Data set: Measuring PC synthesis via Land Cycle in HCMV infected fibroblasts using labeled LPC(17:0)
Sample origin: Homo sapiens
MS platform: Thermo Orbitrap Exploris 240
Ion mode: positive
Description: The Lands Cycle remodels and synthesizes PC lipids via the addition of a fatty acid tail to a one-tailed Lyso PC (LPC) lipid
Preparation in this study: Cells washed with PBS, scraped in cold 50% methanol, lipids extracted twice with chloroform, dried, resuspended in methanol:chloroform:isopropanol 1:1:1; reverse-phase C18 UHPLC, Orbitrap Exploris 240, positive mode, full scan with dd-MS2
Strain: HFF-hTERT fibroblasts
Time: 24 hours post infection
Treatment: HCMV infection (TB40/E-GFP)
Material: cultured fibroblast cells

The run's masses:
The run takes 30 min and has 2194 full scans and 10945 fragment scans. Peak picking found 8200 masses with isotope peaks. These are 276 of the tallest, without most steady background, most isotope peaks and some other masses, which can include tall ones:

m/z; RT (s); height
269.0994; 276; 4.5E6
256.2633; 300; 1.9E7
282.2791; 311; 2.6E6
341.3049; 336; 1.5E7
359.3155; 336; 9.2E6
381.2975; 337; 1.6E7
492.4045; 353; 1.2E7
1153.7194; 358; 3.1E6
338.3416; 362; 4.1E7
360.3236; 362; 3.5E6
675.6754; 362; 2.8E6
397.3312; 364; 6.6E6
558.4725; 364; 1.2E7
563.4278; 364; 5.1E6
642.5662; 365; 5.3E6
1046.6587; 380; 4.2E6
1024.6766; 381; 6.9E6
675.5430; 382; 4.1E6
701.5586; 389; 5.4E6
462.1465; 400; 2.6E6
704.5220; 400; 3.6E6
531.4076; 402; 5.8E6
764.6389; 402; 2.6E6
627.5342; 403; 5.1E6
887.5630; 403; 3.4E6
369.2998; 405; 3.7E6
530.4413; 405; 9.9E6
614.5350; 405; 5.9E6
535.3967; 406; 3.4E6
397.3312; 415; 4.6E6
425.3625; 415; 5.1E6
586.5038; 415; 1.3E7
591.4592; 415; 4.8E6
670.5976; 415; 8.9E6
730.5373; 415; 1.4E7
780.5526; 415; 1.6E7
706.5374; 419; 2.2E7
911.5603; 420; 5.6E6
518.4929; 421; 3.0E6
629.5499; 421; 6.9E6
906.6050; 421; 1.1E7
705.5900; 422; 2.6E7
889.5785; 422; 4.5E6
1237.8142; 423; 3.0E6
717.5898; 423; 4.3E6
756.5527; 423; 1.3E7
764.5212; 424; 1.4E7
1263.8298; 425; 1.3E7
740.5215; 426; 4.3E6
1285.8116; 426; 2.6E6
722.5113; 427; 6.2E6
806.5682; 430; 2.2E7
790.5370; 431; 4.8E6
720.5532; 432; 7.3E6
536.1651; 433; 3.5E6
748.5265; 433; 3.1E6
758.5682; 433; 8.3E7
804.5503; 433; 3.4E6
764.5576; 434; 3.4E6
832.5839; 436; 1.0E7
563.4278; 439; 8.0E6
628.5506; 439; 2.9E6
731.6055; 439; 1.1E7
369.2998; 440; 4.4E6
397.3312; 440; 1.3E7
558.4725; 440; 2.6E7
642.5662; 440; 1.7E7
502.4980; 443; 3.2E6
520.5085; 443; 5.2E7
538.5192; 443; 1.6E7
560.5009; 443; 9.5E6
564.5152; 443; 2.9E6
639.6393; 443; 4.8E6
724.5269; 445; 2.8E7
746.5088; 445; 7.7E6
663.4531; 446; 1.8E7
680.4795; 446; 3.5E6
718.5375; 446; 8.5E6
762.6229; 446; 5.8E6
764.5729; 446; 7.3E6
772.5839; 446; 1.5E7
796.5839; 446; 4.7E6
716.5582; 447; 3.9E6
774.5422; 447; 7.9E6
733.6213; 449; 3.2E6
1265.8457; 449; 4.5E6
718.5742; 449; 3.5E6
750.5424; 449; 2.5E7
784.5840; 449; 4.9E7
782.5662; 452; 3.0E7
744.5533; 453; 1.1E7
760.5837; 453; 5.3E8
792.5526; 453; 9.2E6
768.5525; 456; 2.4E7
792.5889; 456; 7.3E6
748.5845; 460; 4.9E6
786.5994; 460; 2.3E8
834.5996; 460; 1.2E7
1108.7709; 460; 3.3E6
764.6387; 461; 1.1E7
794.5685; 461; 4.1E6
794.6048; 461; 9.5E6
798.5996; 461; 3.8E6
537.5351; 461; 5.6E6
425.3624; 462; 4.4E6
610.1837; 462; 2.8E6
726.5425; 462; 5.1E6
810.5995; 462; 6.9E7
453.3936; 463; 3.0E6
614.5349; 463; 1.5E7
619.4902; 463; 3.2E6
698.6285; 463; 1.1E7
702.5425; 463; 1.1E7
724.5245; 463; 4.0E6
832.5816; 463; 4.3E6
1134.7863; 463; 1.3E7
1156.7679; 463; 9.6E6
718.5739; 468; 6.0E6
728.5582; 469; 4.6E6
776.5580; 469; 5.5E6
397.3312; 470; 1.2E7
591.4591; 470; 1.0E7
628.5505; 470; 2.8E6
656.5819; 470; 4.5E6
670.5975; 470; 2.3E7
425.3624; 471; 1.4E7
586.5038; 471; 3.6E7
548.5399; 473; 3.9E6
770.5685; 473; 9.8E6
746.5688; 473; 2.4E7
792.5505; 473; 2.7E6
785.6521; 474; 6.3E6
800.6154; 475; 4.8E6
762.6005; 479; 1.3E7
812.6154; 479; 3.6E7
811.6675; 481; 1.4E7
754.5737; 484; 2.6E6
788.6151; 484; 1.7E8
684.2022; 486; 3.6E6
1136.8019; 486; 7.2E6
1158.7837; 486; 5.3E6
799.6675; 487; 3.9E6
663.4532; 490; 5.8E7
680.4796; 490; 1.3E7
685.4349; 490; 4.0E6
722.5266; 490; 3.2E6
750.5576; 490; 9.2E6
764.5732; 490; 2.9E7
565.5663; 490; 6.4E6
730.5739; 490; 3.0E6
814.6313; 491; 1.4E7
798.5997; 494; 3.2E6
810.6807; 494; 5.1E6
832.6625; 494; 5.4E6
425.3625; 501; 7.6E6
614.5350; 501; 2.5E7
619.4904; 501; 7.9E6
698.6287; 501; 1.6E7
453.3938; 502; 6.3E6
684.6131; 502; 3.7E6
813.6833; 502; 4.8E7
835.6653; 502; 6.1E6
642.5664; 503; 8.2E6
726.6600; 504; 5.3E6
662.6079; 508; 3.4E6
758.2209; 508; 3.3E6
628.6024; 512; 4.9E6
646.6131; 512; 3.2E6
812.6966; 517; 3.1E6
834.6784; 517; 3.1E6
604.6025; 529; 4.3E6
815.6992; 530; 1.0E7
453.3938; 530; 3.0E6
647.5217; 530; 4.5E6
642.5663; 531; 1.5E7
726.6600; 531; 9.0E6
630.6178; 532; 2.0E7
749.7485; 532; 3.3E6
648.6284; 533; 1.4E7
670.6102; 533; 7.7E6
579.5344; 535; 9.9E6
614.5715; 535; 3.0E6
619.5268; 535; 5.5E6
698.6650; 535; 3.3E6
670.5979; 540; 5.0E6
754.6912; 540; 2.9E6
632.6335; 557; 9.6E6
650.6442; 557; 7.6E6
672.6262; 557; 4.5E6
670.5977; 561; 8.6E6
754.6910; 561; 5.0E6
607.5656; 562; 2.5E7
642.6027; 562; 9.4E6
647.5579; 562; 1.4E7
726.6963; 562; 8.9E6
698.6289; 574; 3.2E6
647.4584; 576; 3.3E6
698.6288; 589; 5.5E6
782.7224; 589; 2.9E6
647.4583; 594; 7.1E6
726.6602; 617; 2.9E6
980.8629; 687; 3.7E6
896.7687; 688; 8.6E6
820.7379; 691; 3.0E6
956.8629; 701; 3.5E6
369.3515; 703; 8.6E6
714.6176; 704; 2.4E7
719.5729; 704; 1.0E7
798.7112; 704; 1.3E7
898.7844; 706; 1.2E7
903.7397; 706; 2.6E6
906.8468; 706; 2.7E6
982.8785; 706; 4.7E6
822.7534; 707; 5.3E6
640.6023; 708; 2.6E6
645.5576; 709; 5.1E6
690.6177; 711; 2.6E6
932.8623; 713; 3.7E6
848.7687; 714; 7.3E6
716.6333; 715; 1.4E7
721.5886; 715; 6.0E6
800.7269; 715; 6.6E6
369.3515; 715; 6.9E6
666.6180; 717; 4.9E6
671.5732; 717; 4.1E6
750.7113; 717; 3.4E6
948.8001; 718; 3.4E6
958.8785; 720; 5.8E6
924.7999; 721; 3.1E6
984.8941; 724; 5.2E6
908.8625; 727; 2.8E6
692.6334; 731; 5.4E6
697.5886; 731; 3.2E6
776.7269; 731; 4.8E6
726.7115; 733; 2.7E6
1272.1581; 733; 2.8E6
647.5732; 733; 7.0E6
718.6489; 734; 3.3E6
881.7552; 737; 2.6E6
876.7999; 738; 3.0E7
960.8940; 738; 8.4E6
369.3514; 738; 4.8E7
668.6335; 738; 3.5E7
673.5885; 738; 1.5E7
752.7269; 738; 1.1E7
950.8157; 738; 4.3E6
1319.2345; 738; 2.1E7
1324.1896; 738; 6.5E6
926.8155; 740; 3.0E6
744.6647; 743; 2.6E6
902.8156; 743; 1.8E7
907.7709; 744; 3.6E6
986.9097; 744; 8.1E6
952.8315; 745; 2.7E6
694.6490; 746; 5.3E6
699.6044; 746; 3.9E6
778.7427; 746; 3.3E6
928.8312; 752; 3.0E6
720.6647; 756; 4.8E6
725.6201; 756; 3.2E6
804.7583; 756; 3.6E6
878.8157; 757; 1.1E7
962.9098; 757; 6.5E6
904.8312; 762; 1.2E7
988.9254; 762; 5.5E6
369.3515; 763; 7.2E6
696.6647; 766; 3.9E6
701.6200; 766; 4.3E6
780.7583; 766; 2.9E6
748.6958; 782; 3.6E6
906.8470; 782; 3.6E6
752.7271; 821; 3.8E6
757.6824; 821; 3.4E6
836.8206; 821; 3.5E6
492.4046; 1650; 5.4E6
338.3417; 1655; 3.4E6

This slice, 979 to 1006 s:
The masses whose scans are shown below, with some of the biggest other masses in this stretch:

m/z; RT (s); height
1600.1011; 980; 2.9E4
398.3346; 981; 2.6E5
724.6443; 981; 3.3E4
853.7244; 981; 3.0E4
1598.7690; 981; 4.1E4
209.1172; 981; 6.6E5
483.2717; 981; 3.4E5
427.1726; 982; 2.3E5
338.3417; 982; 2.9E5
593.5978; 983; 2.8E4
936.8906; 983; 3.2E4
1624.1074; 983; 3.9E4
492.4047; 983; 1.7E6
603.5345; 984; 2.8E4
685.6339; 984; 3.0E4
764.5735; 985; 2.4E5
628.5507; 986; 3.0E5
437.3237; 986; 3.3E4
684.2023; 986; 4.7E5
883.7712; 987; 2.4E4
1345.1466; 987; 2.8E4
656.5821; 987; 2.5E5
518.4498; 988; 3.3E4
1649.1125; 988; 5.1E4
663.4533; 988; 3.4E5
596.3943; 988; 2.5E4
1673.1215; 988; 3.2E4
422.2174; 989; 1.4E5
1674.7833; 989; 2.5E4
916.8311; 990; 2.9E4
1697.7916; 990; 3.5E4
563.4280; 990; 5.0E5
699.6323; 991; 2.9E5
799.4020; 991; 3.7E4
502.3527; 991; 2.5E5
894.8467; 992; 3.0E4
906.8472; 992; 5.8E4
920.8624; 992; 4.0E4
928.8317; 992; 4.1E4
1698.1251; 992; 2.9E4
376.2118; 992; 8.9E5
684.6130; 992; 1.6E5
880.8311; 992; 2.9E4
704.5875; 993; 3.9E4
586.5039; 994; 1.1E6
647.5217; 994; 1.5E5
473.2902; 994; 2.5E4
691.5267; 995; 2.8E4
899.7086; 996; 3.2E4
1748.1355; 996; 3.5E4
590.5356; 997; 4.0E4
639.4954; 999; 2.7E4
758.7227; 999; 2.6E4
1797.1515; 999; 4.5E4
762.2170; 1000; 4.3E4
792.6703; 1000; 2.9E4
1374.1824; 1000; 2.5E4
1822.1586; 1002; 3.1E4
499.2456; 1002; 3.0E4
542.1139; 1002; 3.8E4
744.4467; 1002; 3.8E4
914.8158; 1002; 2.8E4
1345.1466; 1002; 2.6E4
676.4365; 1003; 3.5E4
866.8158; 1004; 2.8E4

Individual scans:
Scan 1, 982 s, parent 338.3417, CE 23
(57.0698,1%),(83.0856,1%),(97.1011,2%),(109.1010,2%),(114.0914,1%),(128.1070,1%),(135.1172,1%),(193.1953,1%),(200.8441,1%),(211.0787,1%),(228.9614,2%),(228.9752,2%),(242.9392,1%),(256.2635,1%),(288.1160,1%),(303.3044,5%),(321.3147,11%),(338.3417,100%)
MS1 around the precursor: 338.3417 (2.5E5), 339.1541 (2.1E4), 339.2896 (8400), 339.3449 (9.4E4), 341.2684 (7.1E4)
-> A weak lead: FA 22:1 amide, C22H43NO, [M+H]+.
Peaks: 57.0698 C4H9+; 83.0856 C6H11+; 97.1011 C7H13+; 109.1010 C8H13+; 114.0914 C6H12NO+; 128.1070 C7H14NO+; 135.1172 C10H15+; 193.1953 C14H25+; 256.2635 C16H34NO+ (loss of C6H10); 303.3044 C22H39+ (loss of H2O + NH3); 321.3147 C22H41O+ (loss of NH3); 338.3417 precursor

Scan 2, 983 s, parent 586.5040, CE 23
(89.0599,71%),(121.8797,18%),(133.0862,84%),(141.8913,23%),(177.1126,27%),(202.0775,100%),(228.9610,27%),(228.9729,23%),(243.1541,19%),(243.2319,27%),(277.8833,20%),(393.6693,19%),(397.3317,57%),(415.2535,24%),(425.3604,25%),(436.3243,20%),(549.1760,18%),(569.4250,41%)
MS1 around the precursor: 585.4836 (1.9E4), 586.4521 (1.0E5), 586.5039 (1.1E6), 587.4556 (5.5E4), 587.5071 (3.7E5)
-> Ion formula C34H68NO6+; adduct and structure open. A better scan would help confirm this.

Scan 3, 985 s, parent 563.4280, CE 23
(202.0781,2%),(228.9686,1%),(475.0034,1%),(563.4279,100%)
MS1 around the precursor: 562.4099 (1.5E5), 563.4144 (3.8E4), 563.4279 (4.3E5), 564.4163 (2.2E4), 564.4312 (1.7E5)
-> Ion formula C32H60NaO6+; adduct and structure open. This ion alone may not settle the call.

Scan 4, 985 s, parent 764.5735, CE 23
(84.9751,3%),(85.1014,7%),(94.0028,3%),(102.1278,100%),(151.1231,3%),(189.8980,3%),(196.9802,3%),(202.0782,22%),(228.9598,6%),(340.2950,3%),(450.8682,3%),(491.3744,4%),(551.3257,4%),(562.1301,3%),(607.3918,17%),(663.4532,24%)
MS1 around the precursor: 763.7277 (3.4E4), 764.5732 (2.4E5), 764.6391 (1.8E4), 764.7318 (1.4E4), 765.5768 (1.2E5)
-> No annotation.

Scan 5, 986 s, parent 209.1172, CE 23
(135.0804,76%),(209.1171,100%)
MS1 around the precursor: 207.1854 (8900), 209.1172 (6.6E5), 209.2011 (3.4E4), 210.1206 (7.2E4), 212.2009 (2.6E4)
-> C12H17O3+; most likely C12H16O3 as [M+H]+. No structure assigned.
Peaks: 135.0804 C9H11O+ (loss of C3H6O2); 209.1171 precursor

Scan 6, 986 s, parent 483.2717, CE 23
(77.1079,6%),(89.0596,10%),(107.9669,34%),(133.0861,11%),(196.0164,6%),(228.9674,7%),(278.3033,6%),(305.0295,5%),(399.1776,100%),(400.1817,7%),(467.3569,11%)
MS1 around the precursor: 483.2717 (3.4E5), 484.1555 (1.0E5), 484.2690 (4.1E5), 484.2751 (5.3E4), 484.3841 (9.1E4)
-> Unknown.

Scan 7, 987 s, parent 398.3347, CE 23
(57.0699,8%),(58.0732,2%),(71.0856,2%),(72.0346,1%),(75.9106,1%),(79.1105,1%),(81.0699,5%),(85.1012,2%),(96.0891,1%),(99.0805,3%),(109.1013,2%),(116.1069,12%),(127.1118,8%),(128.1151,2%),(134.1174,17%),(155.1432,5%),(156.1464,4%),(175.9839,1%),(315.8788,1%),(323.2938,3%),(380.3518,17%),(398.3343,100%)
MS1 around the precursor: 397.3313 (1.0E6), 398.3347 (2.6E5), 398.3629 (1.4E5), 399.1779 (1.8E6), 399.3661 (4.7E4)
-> Ion formula C24H45O4+; adduct and structure open. What was isolated is the M+1 isotope of that ion.

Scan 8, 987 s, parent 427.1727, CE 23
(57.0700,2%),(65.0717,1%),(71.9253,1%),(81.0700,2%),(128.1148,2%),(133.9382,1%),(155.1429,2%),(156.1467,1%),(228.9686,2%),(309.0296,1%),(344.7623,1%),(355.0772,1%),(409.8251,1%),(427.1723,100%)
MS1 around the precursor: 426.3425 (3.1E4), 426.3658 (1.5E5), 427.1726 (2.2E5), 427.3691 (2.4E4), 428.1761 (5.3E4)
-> Best ion formula, uncertain: C22H28NaO7+. A better scan would help confirm this.

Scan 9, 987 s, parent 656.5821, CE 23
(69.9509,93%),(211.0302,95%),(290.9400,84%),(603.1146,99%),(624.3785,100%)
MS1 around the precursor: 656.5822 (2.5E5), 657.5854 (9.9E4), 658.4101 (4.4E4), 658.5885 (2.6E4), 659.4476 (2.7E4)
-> Best ion formula, uncertain: C39H78NO6+. A better scan would help confirm this. Much of the strong signal is not assigned to this ion.

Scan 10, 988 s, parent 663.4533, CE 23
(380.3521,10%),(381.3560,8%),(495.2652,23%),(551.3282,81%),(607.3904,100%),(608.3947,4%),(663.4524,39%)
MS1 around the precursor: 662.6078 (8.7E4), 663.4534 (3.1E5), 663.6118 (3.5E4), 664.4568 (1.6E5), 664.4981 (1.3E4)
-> [M+H]+ of C42H63O4P, probably Tris(2,4-di-tert-butylphenyl)phosphate, CC(C)(C)c1ccc(OP(=O)(Oc2ccc(C(C)(C)C)cc2C(C)(C)C)Oc2ccc(C(C)(C)C)cc2C(C)(C)C)c(C(C)(C)C)c1. Likely class: Organic phosphoric acids and derivatives.
Peaks: 495.2652 C30H40O4P+; 551.3282 C34H48O4P+; 607.3904 C38H56O4P+ (loss of C4H8); 663.4524 precursor
Candidates for C42H63O4P [M+H]+, with the chance of each: Tris(2,4-di-tert-butylphenyl)phosphate, CC(C)(C)c1ccc(OP(=O)(Oc2ccc(C(C)(C)C)cc2C(C)(C)C)Oc2ccc(C(C)(C)C)cc2C(C)(C)C)c(C(C)(C)C)c1 (78%); not listed (22%)

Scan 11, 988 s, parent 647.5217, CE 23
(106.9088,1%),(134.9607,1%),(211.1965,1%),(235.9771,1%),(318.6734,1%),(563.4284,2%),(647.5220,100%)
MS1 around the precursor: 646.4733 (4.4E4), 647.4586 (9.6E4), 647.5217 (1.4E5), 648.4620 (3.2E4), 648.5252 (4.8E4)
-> Best ion formula, uncertain: C38H72NaO6+. This ion alone may not settle the call. The spectrum may be mixed.

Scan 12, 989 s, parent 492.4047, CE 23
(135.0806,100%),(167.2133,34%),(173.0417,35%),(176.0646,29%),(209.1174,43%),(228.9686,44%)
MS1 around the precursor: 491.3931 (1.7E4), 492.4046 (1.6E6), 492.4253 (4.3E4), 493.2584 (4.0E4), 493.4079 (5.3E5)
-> Best ion formula, uncertain: C30H54NO4+. A better scan would help confirm this.
Peaks: 135.0806 C9H11O+; 209.1174 C12H17O3+

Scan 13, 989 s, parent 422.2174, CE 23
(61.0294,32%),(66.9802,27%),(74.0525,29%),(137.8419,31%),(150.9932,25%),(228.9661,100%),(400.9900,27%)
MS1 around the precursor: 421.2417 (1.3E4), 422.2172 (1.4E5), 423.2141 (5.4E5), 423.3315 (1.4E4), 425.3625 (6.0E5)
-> Best ion formula, uncertain: C22H32NO7+. A better scan would help confirm this. Much of the strong signal is not assigned to this ion.

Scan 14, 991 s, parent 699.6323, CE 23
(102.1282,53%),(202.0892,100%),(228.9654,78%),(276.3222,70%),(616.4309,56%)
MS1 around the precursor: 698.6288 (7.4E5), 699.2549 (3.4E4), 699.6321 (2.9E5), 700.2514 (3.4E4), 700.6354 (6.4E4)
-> Ion formula C42H84NO6+; adduct and structure open. What was isolated is the M+1 isotope of that ion.

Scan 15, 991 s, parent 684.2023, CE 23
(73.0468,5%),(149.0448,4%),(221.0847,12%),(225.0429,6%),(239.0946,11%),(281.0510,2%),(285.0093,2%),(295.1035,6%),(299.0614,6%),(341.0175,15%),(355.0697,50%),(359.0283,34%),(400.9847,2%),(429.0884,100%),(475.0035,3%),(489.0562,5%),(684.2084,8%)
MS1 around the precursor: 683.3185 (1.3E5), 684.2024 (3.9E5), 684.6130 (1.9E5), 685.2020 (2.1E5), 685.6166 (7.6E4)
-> Likely siloxane background ion.

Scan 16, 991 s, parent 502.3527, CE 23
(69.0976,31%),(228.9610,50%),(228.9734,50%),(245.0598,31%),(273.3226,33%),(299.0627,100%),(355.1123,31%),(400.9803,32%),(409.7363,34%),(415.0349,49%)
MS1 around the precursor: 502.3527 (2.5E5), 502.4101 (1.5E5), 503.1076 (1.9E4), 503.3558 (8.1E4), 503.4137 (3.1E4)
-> Likely siloxane background ion. A better scan would help confirm this.

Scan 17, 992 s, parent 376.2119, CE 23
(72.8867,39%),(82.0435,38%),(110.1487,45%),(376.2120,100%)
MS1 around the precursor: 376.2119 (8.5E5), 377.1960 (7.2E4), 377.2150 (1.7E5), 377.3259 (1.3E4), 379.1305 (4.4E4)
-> Best ion formula, uncertain: C21H30NO5+. A better scan would help confirm this. Much of the strong signal is not assigned to this ion.

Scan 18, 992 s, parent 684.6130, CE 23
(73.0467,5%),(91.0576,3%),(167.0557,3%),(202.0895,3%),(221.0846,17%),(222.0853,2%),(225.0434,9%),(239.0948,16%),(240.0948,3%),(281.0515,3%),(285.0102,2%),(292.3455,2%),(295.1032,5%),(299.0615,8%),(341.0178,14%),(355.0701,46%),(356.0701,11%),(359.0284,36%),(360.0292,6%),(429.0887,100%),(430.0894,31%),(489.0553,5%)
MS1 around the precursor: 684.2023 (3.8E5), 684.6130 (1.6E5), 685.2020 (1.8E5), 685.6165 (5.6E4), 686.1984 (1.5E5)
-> Likely siloxane background ion. The spectrum may be mixed.

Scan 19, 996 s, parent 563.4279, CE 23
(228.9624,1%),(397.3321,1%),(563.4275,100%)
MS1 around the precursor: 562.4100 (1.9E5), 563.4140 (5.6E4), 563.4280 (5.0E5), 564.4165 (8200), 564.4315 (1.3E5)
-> C32H60NaO6+; most likely C32H60O6 as [M+Na]+. No structure assigned. Likely class: Glycerolipids.
Peaks: 397.3321 C24H45O4+; 563.4275 precursor

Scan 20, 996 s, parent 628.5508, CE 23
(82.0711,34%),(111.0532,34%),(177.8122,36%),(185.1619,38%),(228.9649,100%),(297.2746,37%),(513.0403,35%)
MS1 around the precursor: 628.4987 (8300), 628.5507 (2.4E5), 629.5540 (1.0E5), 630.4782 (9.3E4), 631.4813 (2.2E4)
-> Best ion formula, uncertain: C37H74NO6+. A better scan would help confirm this. Much of the strong signal is not assigned to this ion.

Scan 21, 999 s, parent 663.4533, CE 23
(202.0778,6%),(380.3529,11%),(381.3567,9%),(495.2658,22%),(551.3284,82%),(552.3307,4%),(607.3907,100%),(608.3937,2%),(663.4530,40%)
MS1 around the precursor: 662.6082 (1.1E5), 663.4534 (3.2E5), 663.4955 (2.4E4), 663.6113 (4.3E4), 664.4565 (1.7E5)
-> [M+H]+ of C42H63O4P, probably Tris(2,4-di-tert-butylphenyl)phosphate, CC(C)(C)c1ccc(OP(=O)(Oc2ccc(C(C)(C)C)cc2C(C)(C)C)Oc2ccc(C(C)(C)C)cc2C(C)(C)C)c(C(C)(C)C)c1. Likely class: Organic phosphoric acids and derivatives.
Peaks: 495.2658 C30H40O4P+; 551.3284 C34H48O4P+; 607.3907 C38H56O4P+ (loss of C4H8); 663.4530 precursor
Candidates for C42H63O4P [M+H]+, with the chance of each: Tris(2,4-di-tert-butylphenyl)phosphate, CC(C)(C)c1ccc(OP(=O)(Oc2ccc(C(C)(C)C)cc2C(C)(C)C)Oc2ccc(C(C)(C)C)cc2C(C)(C)C)c(C(C)(C)C)c1 (78%); not listed (22%)

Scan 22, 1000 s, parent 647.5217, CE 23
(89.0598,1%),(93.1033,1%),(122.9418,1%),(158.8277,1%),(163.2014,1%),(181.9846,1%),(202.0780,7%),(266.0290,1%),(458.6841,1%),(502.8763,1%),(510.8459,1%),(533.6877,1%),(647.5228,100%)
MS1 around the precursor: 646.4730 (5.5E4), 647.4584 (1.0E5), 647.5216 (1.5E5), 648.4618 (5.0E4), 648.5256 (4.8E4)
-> Ion formula C38H72NaO6+; adduct and structure open. This ion alone may not settle the call.

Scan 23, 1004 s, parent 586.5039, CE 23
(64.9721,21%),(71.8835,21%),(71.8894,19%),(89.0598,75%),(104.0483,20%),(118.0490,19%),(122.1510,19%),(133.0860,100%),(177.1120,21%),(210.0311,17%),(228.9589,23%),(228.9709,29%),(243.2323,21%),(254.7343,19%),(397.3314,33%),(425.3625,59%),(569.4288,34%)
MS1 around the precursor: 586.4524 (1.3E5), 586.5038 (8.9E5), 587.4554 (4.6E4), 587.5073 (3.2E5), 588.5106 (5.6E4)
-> Best ion formula, uncertain: C34H68NO6+.
Peaks: 243.2323 C15H31O2+; 397.3314 C24H45O4+; 425.3625 C26H49O4+

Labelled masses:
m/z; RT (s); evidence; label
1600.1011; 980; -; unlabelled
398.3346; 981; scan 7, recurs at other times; perhaps an isotope peak of C24H45O4+ (perhaps background, or a peak's tail)
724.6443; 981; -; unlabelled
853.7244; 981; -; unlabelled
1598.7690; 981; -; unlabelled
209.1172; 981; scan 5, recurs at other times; probably C12H16O3 [M+H]+ (perhaps background, or a peak's tail)
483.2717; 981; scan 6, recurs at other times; unlabelled (perhaps background, or a peak's tail)
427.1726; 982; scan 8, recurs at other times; tentatively C22H28NaO7+ (perhaps background, or a peak's tail)
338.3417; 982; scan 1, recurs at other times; tentatively FA 22:1 amide, C22H43NO [M+H]+, usually a lab contaminant (perhaps background, or a peak's tail)
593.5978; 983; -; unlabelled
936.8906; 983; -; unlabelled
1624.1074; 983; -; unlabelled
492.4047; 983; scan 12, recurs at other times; tentatively C30H54NO4+ (perhaps background, or a peak's tail)
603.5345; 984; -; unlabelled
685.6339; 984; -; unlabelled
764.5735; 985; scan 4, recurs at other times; unlabelled (perhaps background, or a peak's tail)
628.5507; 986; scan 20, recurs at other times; tentatively C37H74NO6+ (the spectrum may be mixed) (perhaps background, or a peak's tail)
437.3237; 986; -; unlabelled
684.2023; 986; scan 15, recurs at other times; probably a siloxane background ion (perhaps background, or a peak's tail)
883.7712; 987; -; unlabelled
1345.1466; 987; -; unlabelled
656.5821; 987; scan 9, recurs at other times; tentatively C39H78NO6+ (the spectrum may be mixed) (perhaps background, or a peak's tail)
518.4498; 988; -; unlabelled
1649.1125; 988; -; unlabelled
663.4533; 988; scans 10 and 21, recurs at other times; likely Tris(2,4-di-tert-butylphenyl)phosphate, C42H63O4P [M+H]+, usually a lab contaminant (perhaps background, or a peak's tail)
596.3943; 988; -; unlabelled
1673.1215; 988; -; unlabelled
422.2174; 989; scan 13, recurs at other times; tentatively C22H32NO7+ (the spectrum may be mixed) (perhaps background, or a peak's tail)
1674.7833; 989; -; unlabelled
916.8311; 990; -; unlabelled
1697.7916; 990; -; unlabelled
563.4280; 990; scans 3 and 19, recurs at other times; probably C32H60O6 [M+Na]+ (perhaps background, or a peak's tail)
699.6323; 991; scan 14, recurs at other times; perhaps an isotope peak of C42H84NO6+ (perhaps background, or a peak's tail)
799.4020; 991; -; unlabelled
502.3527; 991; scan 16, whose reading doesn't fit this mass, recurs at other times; unlabelled (perhaps background, or a peak's tail)
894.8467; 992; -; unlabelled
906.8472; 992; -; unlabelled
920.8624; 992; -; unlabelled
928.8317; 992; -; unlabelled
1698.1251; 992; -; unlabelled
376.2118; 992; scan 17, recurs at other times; tentatively C21H30NO5+ (the spectrum may be mixed) (perhaps background, or a peak's tail)
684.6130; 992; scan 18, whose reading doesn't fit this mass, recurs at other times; unlabelled (perhaps background, or a peak's tail)
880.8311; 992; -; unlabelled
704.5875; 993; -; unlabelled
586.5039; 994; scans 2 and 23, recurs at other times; probably C34H68NO6+ (perhaps background, or a peak's tail)
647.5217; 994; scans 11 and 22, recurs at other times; tentatively C38H72NaO6+ (the spectrum may be mixed) (perhaps background, or a peak's tail)
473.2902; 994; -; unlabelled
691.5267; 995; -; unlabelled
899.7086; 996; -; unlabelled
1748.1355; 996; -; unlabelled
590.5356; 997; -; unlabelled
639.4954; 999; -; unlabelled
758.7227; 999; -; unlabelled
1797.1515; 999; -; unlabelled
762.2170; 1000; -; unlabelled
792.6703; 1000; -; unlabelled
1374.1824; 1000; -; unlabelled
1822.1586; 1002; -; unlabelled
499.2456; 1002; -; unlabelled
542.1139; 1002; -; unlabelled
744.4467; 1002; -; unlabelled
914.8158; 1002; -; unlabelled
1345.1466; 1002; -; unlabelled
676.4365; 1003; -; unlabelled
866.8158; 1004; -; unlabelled